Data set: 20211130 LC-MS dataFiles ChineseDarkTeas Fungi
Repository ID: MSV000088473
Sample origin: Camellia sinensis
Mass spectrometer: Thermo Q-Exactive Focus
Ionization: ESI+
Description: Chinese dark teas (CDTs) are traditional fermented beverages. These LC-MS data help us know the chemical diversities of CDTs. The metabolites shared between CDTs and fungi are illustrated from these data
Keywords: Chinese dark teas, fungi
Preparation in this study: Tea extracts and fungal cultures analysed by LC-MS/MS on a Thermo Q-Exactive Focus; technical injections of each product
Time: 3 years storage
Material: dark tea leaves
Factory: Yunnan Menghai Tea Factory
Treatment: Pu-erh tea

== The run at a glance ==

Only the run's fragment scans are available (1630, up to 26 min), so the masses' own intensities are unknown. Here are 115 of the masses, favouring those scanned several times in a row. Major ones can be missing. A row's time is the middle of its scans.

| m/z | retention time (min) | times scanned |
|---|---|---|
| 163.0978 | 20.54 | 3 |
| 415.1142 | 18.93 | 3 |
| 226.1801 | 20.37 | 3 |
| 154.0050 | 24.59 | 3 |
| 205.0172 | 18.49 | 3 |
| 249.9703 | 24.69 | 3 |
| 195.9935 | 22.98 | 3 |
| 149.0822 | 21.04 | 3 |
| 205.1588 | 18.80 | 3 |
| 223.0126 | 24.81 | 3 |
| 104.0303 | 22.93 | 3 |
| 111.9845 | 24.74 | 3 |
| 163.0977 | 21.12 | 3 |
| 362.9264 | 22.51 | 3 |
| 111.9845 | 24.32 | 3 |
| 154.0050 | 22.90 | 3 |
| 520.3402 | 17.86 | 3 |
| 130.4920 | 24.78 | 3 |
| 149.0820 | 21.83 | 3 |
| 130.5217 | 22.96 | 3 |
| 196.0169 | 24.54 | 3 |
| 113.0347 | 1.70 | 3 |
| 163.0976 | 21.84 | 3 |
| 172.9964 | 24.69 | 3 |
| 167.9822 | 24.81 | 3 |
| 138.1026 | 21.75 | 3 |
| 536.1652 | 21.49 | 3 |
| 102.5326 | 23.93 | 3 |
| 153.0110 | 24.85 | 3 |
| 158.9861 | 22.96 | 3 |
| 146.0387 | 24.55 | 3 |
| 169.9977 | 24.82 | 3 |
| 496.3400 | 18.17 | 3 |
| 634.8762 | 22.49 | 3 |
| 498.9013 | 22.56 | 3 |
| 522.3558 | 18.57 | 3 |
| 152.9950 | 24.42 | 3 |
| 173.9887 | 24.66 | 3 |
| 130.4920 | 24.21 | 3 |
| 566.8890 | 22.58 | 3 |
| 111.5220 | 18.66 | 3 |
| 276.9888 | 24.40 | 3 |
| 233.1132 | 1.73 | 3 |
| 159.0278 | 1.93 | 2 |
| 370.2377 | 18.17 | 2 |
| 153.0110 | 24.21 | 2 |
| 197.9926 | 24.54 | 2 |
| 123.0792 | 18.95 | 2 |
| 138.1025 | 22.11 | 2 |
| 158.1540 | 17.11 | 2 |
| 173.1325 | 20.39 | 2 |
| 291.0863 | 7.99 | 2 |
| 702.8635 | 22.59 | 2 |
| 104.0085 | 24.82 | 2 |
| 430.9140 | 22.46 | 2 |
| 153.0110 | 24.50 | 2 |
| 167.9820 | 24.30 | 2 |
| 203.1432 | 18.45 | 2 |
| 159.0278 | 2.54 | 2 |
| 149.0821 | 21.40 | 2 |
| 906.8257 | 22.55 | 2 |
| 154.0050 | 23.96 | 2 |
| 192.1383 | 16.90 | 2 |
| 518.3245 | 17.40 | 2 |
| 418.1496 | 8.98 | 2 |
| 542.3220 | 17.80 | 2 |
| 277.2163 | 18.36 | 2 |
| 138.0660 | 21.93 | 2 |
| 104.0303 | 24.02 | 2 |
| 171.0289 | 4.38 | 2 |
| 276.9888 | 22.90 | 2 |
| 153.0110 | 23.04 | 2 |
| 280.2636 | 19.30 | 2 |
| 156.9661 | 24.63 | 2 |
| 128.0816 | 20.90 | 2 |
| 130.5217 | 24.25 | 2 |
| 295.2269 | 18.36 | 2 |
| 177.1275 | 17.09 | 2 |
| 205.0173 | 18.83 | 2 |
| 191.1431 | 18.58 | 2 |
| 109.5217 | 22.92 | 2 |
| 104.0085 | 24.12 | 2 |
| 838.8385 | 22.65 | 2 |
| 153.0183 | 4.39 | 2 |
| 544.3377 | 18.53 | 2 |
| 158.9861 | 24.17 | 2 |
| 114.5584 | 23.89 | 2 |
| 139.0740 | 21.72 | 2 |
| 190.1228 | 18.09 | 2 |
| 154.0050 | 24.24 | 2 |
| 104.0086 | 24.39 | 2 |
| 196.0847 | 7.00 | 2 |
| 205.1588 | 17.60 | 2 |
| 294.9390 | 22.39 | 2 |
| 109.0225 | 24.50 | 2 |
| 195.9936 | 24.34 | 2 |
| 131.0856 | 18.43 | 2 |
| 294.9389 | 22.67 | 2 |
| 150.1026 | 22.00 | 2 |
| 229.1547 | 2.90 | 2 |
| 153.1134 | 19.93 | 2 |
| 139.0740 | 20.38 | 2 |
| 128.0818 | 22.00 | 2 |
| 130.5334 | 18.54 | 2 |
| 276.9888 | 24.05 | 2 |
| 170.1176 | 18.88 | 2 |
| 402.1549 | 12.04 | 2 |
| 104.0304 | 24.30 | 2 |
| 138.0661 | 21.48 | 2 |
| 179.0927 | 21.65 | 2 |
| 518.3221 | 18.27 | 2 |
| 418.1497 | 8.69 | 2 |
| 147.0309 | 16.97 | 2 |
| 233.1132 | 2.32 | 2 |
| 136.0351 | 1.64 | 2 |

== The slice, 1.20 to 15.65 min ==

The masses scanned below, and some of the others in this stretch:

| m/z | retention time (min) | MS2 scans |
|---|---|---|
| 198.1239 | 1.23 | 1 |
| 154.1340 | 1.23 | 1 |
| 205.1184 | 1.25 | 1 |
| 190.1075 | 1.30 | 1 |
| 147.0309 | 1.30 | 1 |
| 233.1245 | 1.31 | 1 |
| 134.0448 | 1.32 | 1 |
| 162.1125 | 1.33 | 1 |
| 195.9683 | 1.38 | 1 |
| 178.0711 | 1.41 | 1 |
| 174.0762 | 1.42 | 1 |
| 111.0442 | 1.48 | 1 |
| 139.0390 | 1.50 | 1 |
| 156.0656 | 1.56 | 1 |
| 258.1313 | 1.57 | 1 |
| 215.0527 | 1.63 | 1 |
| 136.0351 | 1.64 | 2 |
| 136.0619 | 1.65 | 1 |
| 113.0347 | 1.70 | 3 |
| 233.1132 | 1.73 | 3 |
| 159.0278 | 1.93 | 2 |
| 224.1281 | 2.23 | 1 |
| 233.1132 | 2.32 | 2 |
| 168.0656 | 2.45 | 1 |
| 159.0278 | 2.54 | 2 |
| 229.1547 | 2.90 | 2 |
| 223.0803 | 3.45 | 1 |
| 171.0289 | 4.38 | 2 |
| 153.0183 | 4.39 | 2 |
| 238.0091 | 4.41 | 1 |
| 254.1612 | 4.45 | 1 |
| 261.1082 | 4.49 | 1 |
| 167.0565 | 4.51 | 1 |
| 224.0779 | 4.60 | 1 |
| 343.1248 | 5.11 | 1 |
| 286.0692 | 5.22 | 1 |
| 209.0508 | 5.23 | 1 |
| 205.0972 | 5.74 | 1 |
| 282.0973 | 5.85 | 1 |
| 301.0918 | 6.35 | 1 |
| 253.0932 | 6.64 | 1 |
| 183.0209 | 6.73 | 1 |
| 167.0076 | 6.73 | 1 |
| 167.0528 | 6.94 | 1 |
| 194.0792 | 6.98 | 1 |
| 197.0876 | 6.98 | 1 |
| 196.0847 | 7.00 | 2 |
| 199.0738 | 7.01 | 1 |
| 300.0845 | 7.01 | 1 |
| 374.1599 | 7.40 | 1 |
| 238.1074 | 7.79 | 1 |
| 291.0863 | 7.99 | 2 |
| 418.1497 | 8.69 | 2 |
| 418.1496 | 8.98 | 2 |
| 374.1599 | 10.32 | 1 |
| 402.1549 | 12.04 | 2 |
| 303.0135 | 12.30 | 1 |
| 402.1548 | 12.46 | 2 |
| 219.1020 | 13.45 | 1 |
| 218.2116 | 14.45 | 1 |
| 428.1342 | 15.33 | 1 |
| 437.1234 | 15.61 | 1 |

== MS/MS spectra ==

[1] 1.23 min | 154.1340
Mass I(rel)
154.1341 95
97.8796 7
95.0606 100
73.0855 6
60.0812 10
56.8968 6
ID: The ion is C8H16N3+. Possibly formed in the source. Confidence 0.99.
Peak assignments:
154.1341: C8H16N3+ precursor
95.0606: C5H7N2+ (C3H9N lost)
60.0812: C3H10N+ (C5H6N2 lost)

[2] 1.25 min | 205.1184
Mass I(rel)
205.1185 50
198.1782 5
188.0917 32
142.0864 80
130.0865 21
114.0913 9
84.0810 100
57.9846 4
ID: The ion is C8H17N2O4+. Confidence 1.00. Class: Carboxylic acids and derivatives.
Peak assignments:
205.1185: C8H17N2O4+ precursor
188.0917: C8H14NO4+ (NH3 lost)
142.0864: C7H12NO2+ (CH5NO2 lost)
130.0865: C6H12NO2+ (C2H5NO2 lost)
114.0913: C6H12NO+ (C2H5NO3 lost)
84.0810: C5H10N+ (C3H7NO4 lost)

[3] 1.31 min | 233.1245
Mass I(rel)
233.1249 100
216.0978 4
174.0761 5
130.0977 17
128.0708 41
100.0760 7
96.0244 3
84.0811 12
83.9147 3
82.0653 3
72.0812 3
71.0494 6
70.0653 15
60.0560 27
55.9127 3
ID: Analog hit: Octopine | CC(NC(CCCN=C(N)N)C(=O)O)C(=O)O | [M+H]+ | delta -14.0157 | -CH2. Formula C8H16N4O4, [M+H]+. The formula is firmer than the structure.
Peak assignments:
233.1249: C8H17N4O4+ precursor
216.0978: C8H14N3O4+ (NH3 lost)
174.0761: C7H12NO4+ (CH5N3 lost)
130.0977: C5H12N3O+ (C3H5NO3 lost)
128.0708: C6H10NO2+ (C2H7N3O2 lost)
100.0760: C5H10NO+ (C3H7N3O3 lost)
84.0811: C5H10N+ (C3H7N3O4 lost)
72.0812: C4H10N+ (C4H7N3O4 lost)
70.0653: C4H8N+ (C4H9N3O4 lost)

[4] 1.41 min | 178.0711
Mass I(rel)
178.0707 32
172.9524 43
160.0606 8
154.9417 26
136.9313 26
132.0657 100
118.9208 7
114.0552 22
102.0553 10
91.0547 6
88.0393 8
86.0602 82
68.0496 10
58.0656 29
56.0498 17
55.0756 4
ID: Likely formula C6H11NO5 ([M+H]+, ion C6H12NO5+). Confidence 0.99. Class: Carboxylic acids and derivatives.
Chance of each structure for C6H11NO5 [M+H]+:
2-(carboxymethylamino)-3-hydroxybutanoic acid, CC(O)C(NCC(=O)O)C(=O)O: 0.45
CC(NC(CO)C(=O)O)C(=O)O (in silico): 0.04
N-(2-hydroxyethyl)iminodiacetic acid, O=C(O)CN(CCO)CC(=O)O: 0.03
none of these: 0.48
Peak assignments:
178.0707: C6H12NO5+ precursor
160.0606: C6H10NO4+ (H2O lost)
132.0657: C5H10NO3+ (CH2O2 lost)
114.0552: C5H8NO2+ (CH2O2 + H2O lost)
102.0553: C4H8NO2+ (C2H4O3 lost)
88.0393: C3H6NO2+ (C3H6O3 lost)
86.0602: C4H8NO+ (C2H4O4 lost)
68.0496: C4H6N+ (C2H6O5 lost)
58.0656: C3H8N+ (C3H4O5 lost)
56.0498: C3H6N+ (C3H6O5 lost)

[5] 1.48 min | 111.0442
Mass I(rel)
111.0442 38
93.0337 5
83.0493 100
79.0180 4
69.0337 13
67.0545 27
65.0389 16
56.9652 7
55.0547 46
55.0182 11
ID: The ion is C6H7O2+. Possibly formed in the source. Confidence 1.00.
Peak assignments:
111.0442: C6H7O2+ precursor
93.0337: C6H5O+ (H2O lost)
83.0493: C5H7O+ (CO lost)
79.0180: C5H3O+ (CH4O lost)
69.0337: C4H5O+ (C2H2O lost)
67.0545: C5H7+ (CO2 lost)
65.0389: C5H5+ (CH2O2 lost)
55.0547: C4H7+ (C2O2 lost)
55.0182: C3H3O+ (C3H4O lost)

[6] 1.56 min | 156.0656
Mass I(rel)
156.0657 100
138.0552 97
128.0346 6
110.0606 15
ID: The ion is C7H10NO3+. Confidence 1.00.
Peak assignments:
156.0657: C7H10NO3+ precursor
138.0552: C7H8NO2+ (H2O lost)
128.0346: C5H6NO3+ (C2H4 lost)
110.0606: C6H8NO+ (CH2O2 lost)

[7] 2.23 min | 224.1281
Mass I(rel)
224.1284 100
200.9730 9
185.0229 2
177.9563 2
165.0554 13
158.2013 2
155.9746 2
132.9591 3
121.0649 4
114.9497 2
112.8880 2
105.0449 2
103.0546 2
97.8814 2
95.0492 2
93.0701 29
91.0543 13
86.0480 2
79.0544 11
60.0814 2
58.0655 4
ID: The ion is C12H18NO3+. Confidence 1.00.
Chance of each structure for C12H18NO3 [M]+:
tyrosine betaine, C[N+](C)(C)C(Cc1ccc(O)cc1)C(=O)O: 0.10
C[N+](C)(C)CC(OC(=O)O)c1ccccc1 (in silico): 0.05
none of these: 0.85
Peak assignments:
224.1284: C12H18NO3+ precursor
165.0554: C9H9O3+ (C3H9N lost)
121.0649: C8H9O+ (C4H9NO2 lost)
103.0546: C8H7+ (C4H11NO3 lost)
95.0492: C6H7O+ (C6H11NO2 lost)
93.0701: C7H9+ (C5H9NO3 lost)
91.0543: C7H7+ (C5H11NO3 lost)
79.0544: C6H7+ (C6H11NO3 lost)
60.0814: C3H10N+ (C9H8O3 lost)
58.0655: C3H8N+ (C9H10O3 lost)

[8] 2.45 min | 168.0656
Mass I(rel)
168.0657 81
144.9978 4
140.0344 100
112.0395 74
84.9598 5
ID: Likely formula C8H9NO3 ([M+H]+, ion C8H10NO3+). Confidence 0.93. Class: Pyridines and derivatives.
Peak assignments:
168.0657: C8H10NO3+ precursor
140.0344: C6H6NO3+ (C2H4 lost)
112.0395: C5H6NO2+ (C3H4O lost)

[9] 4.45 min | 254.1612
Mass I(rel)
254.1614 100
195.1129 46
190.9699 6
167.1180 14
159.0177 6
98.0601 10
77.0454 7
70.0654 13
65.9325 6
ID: Likely formula C11H19N5O2 ([M+H]+, ion C11H20N5O2+). Confidence 0.95. Class: Carboxylic acids and derivatives.
Chance of each structure for C11H19N5O2 [M+H]+:
Verpacamide A, NC(N)=NCCCC1NC(=O)C2CCCN2C1=O: 0.48
none of these: 0.52
Peak assignments:
254.1614: C11H20N5O2+ precursor
195.1129: C10H15N2O2+ (CH5N3 lost)
167.1180: C9H15N2O+ (C2H5N3O lost)
98.0601: C5H8NO+ (C6H12N4O lost)
70.0654: C4H8N+ (C7H12N4O2 lost)

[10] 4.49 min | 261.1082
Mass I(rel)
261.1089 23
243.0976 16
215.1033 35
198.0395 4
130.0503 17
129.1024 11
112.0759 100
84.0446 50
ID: Likely formula C10H16N2O6 ([M+H]+, ion C10H17N2O6+). Confidence 0.96. Class: Carboxylic acids and derivatives.
Peak assignments:
261.1089: C10H17N2O6+ precursor
243.0976: C10H15N2O5+ (H2O lost)
215.1033: C9H15N2O4+ (CH2O2 lost)
198.0395: C8H8NO5+
130.0503: C5H8NO3+ (C5H9NO3 lost)
129.1024: C6H13N2O+ (C4H4O5 lost)
112.0759: C6H10NO+ (C4H7NO5 lost)
84.0446: C4H6NO+ (C6H11NO5 lost)

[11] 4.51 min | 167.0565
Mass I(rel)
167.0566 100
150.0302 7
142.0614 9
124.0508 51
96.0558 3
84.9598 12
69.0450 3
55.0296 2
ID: Likely formula C6H6N4O2 ([M+H]+, ion C6H7N4O2+). Confidence 0.99. Class: Imidazopyrimidines.
Chance of each structure for C6H6N4O2 [M+H]+:
7-methylxanthine, Cn1cnc2nc(O)nc(O)c21: 0.26
8-Methylxanthine, Cc1nc2[nH]c(=O)[nH]c(=O)c2[nH]1: 0.09
9-Methylxanthine, Cn1cnc2c(=O)[nH]c(=O)[nH]c21: 0.05
5-amino-3-methylimidazo[4,5-d][1,3]oxazin-7-one, Cn1cnc2c(=O)oc(N)nc21: 0.03
none of these: 0.57
Peak assignments:
167.0566: C6H7N4O2+ precursor
150.0302: C6H4N3O2+ (NH3 lost)
124.0508: C5H6N3O+ (HNCO lost)
96.0558: C4H6N3+ (C2HNO2 lost)
69.0450: C3H5N2+ (C3H2N2O2 lost)
55.0296: C2H3N2+ (C4H4N2O2 lost)

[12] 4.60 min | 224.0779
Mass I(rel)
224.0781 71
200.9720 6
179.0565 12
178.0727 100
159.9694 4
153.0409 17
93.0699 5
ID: Likely formula C8H9N5O3 ([M+H]+, ion C8H10N5O3+). Confidence 0.96.
Chance of each structure for C8H9N5O3 [M+H]+:
2-[(6-oxo-1,7-dihydropurin-2-yl)amino]propanoic acid, CC(Nc1nc2nc[nH]c2c(=O)[nH]1)C(=O)O: 0.49
N2-Carboxyethyl-guanine, O=C(O)CCNc1nc2nc[nH]c2c(=O)[nH]1: 0.08
none of these: 0.43
Peak assignments:
224.0781: C8H10N5O3+ precursor
179.0565: C7H7N4O2+ (CH3NO lost)
178.0727: C7H8N5O+ (CH2O2 lost)
153.0409: C5H5N4O2+ (C3H5NO lost)

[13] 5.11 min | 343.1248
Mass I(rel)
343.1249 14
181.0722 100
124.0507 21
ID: Likely formula C13H18N4O7 ([M+H]+, ion C13H19N4O7+). Confidence 0.98.
Chance of each structure for C13H18N4O7 [M+H]+:
Cn1c(=O)c2c(ncn2C2OC(CO)C(O)C(O)C2O)n(C)c1=O: 0.09
Cn1c(=O)c2ncn(C3OC(C(O)CO)C(O)C3O)c2n(C)c1=O: 0.05
Cn1cnc2c1c(=O)n(C1OC(CO)C(O)C(O)C1O)c(=O)n2C (in silico): 0.04
none of these: 0.82
Peak assignments:
343.1249: C13H19N4O7+ precursor
181.0722: C7H9N4O2+ (C6H10O5 lost)
124.0507: C5H6N3O+

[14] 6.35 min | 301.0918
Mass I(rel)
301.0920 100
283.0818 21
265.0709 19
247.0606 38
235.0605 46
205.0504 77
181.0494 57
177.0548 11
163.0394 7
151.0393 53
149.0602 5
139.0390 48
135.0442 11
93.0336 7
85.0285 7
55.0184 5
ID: The ion is C13H17O8+. Confidence 1.00.
Peak assignments:
301.0920: C13H17O8+ precursor
283.0818: C13H15O7+ (H2O lost)
265.0709: C13H13O6+ (2 H2O lost)
247.0606: C13H11O5+ (3 H2O lost)
235.0605: C12H11O5+
205.0504: C11H9O4+
181.0494: C9H9O4+ (C4H8O4 lost)
177.0548: C10H9O3+ (C3H8O5 lost)
163.0394: C9H7O3+ (C4H10O5 lost)
151.0393: C8H7O3+ (C5H10O5 lost)
149.0602: C9H9O2+ (C4H8O6 lost)
139.0390: C7H7O3+ (C6H10O5 lost)
135.0442: C8H7O2+ (C5H10O6 lost)
93.0336: C6H5O+
85.0285: C4H5O2+
55.0184: C3H3O+

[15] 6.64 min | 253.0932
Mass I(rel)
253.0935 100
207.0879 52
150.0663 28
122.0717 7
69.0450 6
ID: Likely formula C10H12N4O4 ([M+H]+, ion C10H13N4O4+). Confidence 1.00. Class: Imidazopyrimidines.
Chance of each structure for C10H12N4O4 [M+H]+:
2-(1,3,7-trimethyl-2,6-dioxopurin-8-yl)acetic acid, Cn1c(=O)c2c(nc(CC(=O)O)n2C)n(C)c1=O: 0.19
CC(C(=O)O)c1nc2c([nH]1)c(=O)n(C)c(=O)n2C (in silico): 0.10
2-(1,3,9-trimethyl-2,6-dioxopurin-8-yl)acetic acid, Cn1c(=O)c2nc(CC(=O)O)n(C)c2n(C)c1=O: 0.04
none of these: 0.67
Peak assignments:
253.0935: C10H13N4O4+ precursor
207.0879: C9H11N4O2+ (CH2O2 lost)
150.0663: C7H8N3O+ (C3H5NO3 lost)
122.0717: C6H8N3+ (C4H5NO4 lost)
69.0450: C3H5N2+ (C7H8N2O4 lost)

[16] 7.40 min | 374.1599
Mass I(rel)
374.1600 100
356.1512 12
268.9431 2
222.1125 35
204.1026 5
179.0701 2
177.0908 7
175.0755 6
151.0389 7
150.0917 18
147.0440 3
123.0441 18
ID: Likely formula C20H23NO6 ([M+H]+, ion C20H24NO6+). Confidence 0.96. Class: Flavonoids.
Chance of each structure for C20H23NO6 [M+H]+:
Oc1ccc(C2Oc3cc(O)c(C4CCCCN4)c(O)c3CC2O)cc1O (in silico): 0.08
Oc1ccc(C2Oc3c(c(O)cc(O)c3C3CCCCN3)CC2O)cc1O (in silico): 0.04
none of these: 0.88
Peak assignments:
374.1600: C20H24NO6+ precursor
222.1125: C12H16NO3+ (C8H8O3 lost)
204.1026: C12H14NO2+ (C8H10O4 lost)
179.0701: C10H11O3+ (C10H13NO3 lost)
177.0908: C11H13O2+ (C9H11NO4 lost)
175.0755: C11H11O2+ (C9H13NO4 lost)
151.0389: C8H7O3+
150.0917: C9H12NO+
147.0440: C9H7O2+
123.0441: C7H7O2+

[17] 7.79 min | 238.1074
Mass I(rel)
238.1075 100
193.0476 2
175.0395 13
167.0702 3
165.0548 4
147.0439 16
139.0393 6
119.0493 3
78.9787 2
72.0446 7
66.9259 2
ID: The ion is C12H16NO4+. Confidence 0.99.
Peak assignments:
238.1075: C12H16NO4+ precursor
175.0395: C10H7O3+
167.0702: C9H11O3+ (C3H5NO lost)
165.0548: C9H9O3+ (C3H7NO lost)
147.0439: C9H7O2+ (C3H9NO2 lost)
139.0393: C7H7O3+ (C5H9NO lost)
119.0493: C8H7O+ (C4H9NO3 lost)
72.0446: C3H6NO+ (C9H10O3 lost)

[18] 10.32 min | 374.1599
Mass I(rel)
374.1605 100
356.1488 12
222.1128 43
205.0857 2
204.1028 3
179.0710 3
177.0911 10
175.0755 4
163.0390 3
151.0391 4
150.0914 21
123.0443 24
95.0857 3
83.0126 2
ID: Likely formula C20H23NO6 ([M+H]+, ion C20H24NO6+). Confidence 0.96. Class: Flavonoids.
Chance of each structure for C20H23NO6 [M+H]+:
Oc1ccc(C2Oc3cc(O)c(C4CCCCN4)c(O)c3CC2O)cc1O (in silico): 0.08
Oc1ccc(C2Oc3c(c(O)cc(O)c3C3CCCCN3)CC2O)cc1O (in silico): 0.04
none of these: 0.88
Peak assignments:
374.1605: C20H24NO6+ precursor
356.1488: C20H22NO5+ (H2O lost)
222.1128: C12H16NO3+ (C8H8O3 lost)
205.0857: C12H13O3+ (C8H11NO3 lost)
204.1028: C12H14NO2+ (C8H10O4 lost)
179.0710: C10H11O3+ (C10H13NO3 lost)
177.0911: C11H13O2+ (C9H11NO4 lost)
175.0755: C11H11O2+ (C9H13NO4 lost)
163.0390: C9H7O3+
151.0391: C8H7O3+
150.0914: C9H12NO+
123.0443: C7H7O2+
95.0857: C7H11+
83.0126: C4H3O2+

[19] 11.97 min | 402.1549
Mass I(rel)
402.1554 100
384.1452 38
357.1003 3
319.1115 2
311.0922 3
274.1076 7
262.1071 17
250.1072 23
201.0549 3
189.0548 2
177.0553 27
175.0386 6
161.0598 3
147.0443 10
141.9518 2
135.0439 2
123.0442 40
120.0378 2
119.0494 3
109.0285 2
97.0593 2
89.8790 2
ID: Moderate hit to Puerins I-IV, CCN1C(=O)CCC1c1c(O)cc(O)c2c1OC(c1ccc(O)c(O)c1)C(O)C2; C21H23NO7 as [M+H]+. The formula is firmer than the structure. Belongs to Flavonoids.
Peak assignments:
402.1554: C21H24NO7+ precursor
384.1452: C21H22NO6+ (H2O lost)
311.0922: C18H15O5+ (C3H9NO2 lost)
274.1076: C15H16NO4+ (C6H8O3 lost)
262.1071: C14H16NO4+ (C7H8O3 lost)
250.1072: C13H16NO4+ (C8H8O3 lost)
189.0548: C11H9O3+
177.0553: C10H9O3+
175.0386: C10H7O3+
161.0598: C10H9O2+
135.0439: C8H7O2+
123.0442: C7H7O2+

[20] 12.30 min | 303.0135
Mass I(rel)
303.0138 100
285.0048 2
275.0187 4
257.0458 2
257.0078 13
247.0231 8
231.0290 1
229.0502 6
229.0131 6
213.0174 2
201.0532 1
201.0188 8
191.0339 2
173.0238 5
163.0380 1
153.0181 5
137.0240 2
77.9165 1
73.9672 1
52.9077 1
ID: Likely formula C14H6O8 ([M+H]+, ion C14H7O8+). Confidence 0.99. Class: Tannins.
Peak assignments:
303.0138: C14H7O8+ precursor
275.0187: C13H7O7+ (CO lost)
231.0290: C12H7O5+ (C2O3 lost)

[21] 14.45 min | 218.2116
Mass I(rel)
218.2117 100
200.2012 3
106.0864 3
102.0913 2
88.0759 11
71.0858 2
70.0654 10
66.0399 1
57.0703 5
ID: The ion is C12H28NO2+. Confidence 1.00. Class: Organonitrogen compounds.
Peak assignments:
218.2117: C12H28NO2+ precursor
200.2012: C12H26NO+ (H2O lost)
106.0864: C4H12NO2+ (C8H16 lost)
102.0913: C5H12NO+ (C7H16O lost)
88.0759: C4H10NO+ (C8H18O lost)
71.0858: C5H11+ (C7H17NO2 lost)
70.0654: C4H8N+
57.0703: C4H9+ (C8H19NO2 lost)

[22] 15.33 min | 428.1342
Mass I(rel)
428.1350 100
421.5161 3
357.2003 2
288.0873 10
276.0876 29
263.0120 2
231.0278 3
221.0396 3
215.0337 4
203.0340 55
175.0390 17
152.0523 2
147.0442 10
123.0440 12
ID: The ion is C22H22NO8+. Confidence 0.98.
Peak assignments:
428.1350: C22H22NO8+ precursor
288.0873: C15H14NO5+ (C7H8O3 lost)
276.0876: C14H14NO5+ (C8H8O3 lost)
215.0337: C12H7O4+
203.0340: C11H7O4+
175.0390: C10H7O3+
147.0442: C9H7O2+
123.0440: C7H7O2+

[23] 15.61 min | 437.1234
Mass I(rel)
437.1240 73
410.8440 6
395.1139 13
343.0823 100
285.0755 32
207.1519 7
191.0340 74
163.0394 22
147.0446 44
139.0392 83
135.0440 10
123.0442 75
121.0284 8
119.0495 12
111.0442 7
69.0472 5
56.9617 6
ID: The ion is C24H21O8+. Confidence 1.00. Class: Flavonoids.
Peak assignments:
437.1240: C24H21O8+ precursor
395.1139: C22H19O7+ (C2H2O lost)
343.0823: C18H15O7+ (C6H6O lost)
285.0755: C16H13O5+ (C8H8O3 lost)
191.0340: C10H7O4+
163.0394: C9H7O3+
147.0446: C9H7O2+
139.0392: C7H7O3+
135.0440: C8H7O2+
123.0442: C7H7O2+
121.0284: C7H5O2+
119.0495: C8H7O+
111.0442: C6H7O2+

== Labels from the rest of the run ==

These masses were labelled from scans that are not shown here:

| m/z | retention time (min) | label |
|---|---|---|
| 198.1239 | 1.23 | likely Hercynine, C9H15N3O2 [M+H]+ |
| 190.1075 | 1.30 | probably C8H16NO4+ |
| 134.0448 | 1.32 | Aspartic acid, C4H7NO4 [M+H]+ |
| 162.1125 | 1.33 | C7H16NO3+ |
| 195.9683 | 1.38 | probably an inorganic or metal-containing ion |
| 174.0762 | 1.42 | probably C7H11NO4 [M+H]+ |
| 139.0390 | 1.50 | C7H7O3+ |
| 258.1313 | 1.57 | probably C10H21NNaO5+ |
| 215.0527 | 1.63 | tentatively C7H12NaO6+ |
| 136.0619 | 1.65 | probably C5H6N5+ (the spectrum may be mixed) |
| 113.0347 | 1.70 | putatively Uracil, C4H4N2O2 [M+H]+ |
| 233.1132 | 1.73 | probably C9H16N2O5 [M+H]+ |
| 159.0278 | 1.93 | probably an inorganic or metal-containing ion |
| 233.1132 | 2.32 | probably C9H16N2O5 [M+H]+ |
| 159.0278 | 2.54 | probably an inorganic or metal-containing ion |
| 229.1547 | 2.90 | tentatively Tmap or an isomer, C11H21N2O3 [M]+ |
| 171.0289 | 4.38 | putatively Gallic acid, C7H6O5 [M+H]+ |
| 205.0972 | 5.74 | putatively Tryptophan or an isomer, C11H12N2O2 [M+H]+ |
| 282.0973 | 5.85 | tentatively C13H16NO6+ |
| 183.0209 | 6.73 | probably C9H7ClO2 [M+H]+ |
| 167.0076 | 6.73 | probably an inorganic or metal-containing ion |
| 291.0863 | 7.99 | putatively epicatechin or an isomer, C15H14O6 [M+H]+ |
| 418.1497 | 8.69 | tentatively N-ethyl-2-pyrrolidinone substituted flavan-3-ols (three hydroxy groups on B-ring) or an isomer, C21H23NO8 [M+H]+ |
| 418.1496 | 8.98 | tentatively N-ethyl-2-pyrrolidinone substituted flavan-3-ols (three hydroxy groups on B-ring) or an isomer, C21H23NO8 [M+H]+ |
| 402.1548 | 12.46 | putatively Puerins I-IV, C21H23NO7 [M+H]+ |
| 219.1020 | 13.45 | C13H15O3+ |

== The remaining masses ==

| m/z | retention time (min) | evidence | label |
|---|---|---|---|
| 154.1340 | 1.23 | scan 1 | C8H16N3+ |
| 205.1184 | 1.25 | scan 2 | C8H17N2O4+ |
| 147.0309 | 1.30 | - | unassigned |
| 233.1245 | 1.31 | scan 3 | probably C8H16N4O4 [M+H]+ |
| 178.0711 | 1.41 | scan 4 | probably C6H11NO5 [M+H]+ |
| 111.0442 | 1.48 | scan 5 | C6H7O2+ |
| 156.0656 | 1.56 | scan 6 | C7H10NO3+ |
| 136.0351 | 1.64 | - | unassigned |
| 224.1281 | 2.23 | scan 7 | C12H18NO3+ |
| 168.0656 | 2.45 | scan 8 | probably C8H9NO3 [M+H]+ |
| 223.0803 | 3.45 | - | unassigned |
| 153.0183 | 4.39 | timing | probably [M+H-H2O]+ of the molecule that gives 171.0289 (putatively Gallic acid) |
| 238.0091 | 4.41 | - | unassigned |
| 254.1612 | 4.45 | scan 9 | probably C11H19N5O2 [M+H]+ |
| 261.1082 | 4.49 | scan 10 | probably C10H16N2O6 [M+H]+ |
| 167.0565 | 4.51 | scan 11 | probably C6H6N4O2 [M+H]+ |
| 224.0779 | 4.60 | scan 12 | probably C8H9N5O3 [M+H]+ |
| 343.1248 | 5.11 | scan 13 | probably C13H18N4O7 [M+H]+ |
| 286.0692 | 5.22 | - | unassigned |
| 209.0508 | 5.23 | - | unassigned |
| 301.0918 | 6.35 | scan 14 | C13H17O8+ |
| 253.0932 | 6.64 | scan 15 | probably C10H12N4O4 [M+H]+ |
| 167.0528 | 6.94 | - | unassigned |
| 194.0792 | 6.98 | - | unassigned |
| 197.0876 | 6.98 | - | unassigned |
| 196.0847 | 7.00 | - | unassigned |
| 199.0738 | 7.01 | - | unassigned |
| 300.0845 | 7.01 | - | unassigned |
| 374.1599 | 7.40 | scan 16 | probably C20H23NO6 [M+H]+ |
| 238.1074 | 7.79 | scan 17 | C12H16NO4+ |
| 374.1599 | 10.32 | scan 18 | probably C20H23NO6 [M+H]+ |
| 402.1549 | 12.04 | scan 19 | tentatively Puerins I-IV or an isomer, C21H23NO7 [M+H]+ |
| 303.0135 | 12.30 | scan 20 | probably C14H6O8 [M+H]+ |
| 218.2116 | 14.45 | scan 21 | C12H28NO2+ |
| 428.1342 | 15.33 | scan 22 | C22H22NO8+ |
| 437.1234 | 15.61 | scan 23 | C24H21O8+ |

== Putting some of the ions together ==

- At 4.38 min, 2 masses probably come from one molecule, putatively Gallic acid (C7H6O5): 171.0289 [M+H]+ and 153.0183 [M+H-H2O]+.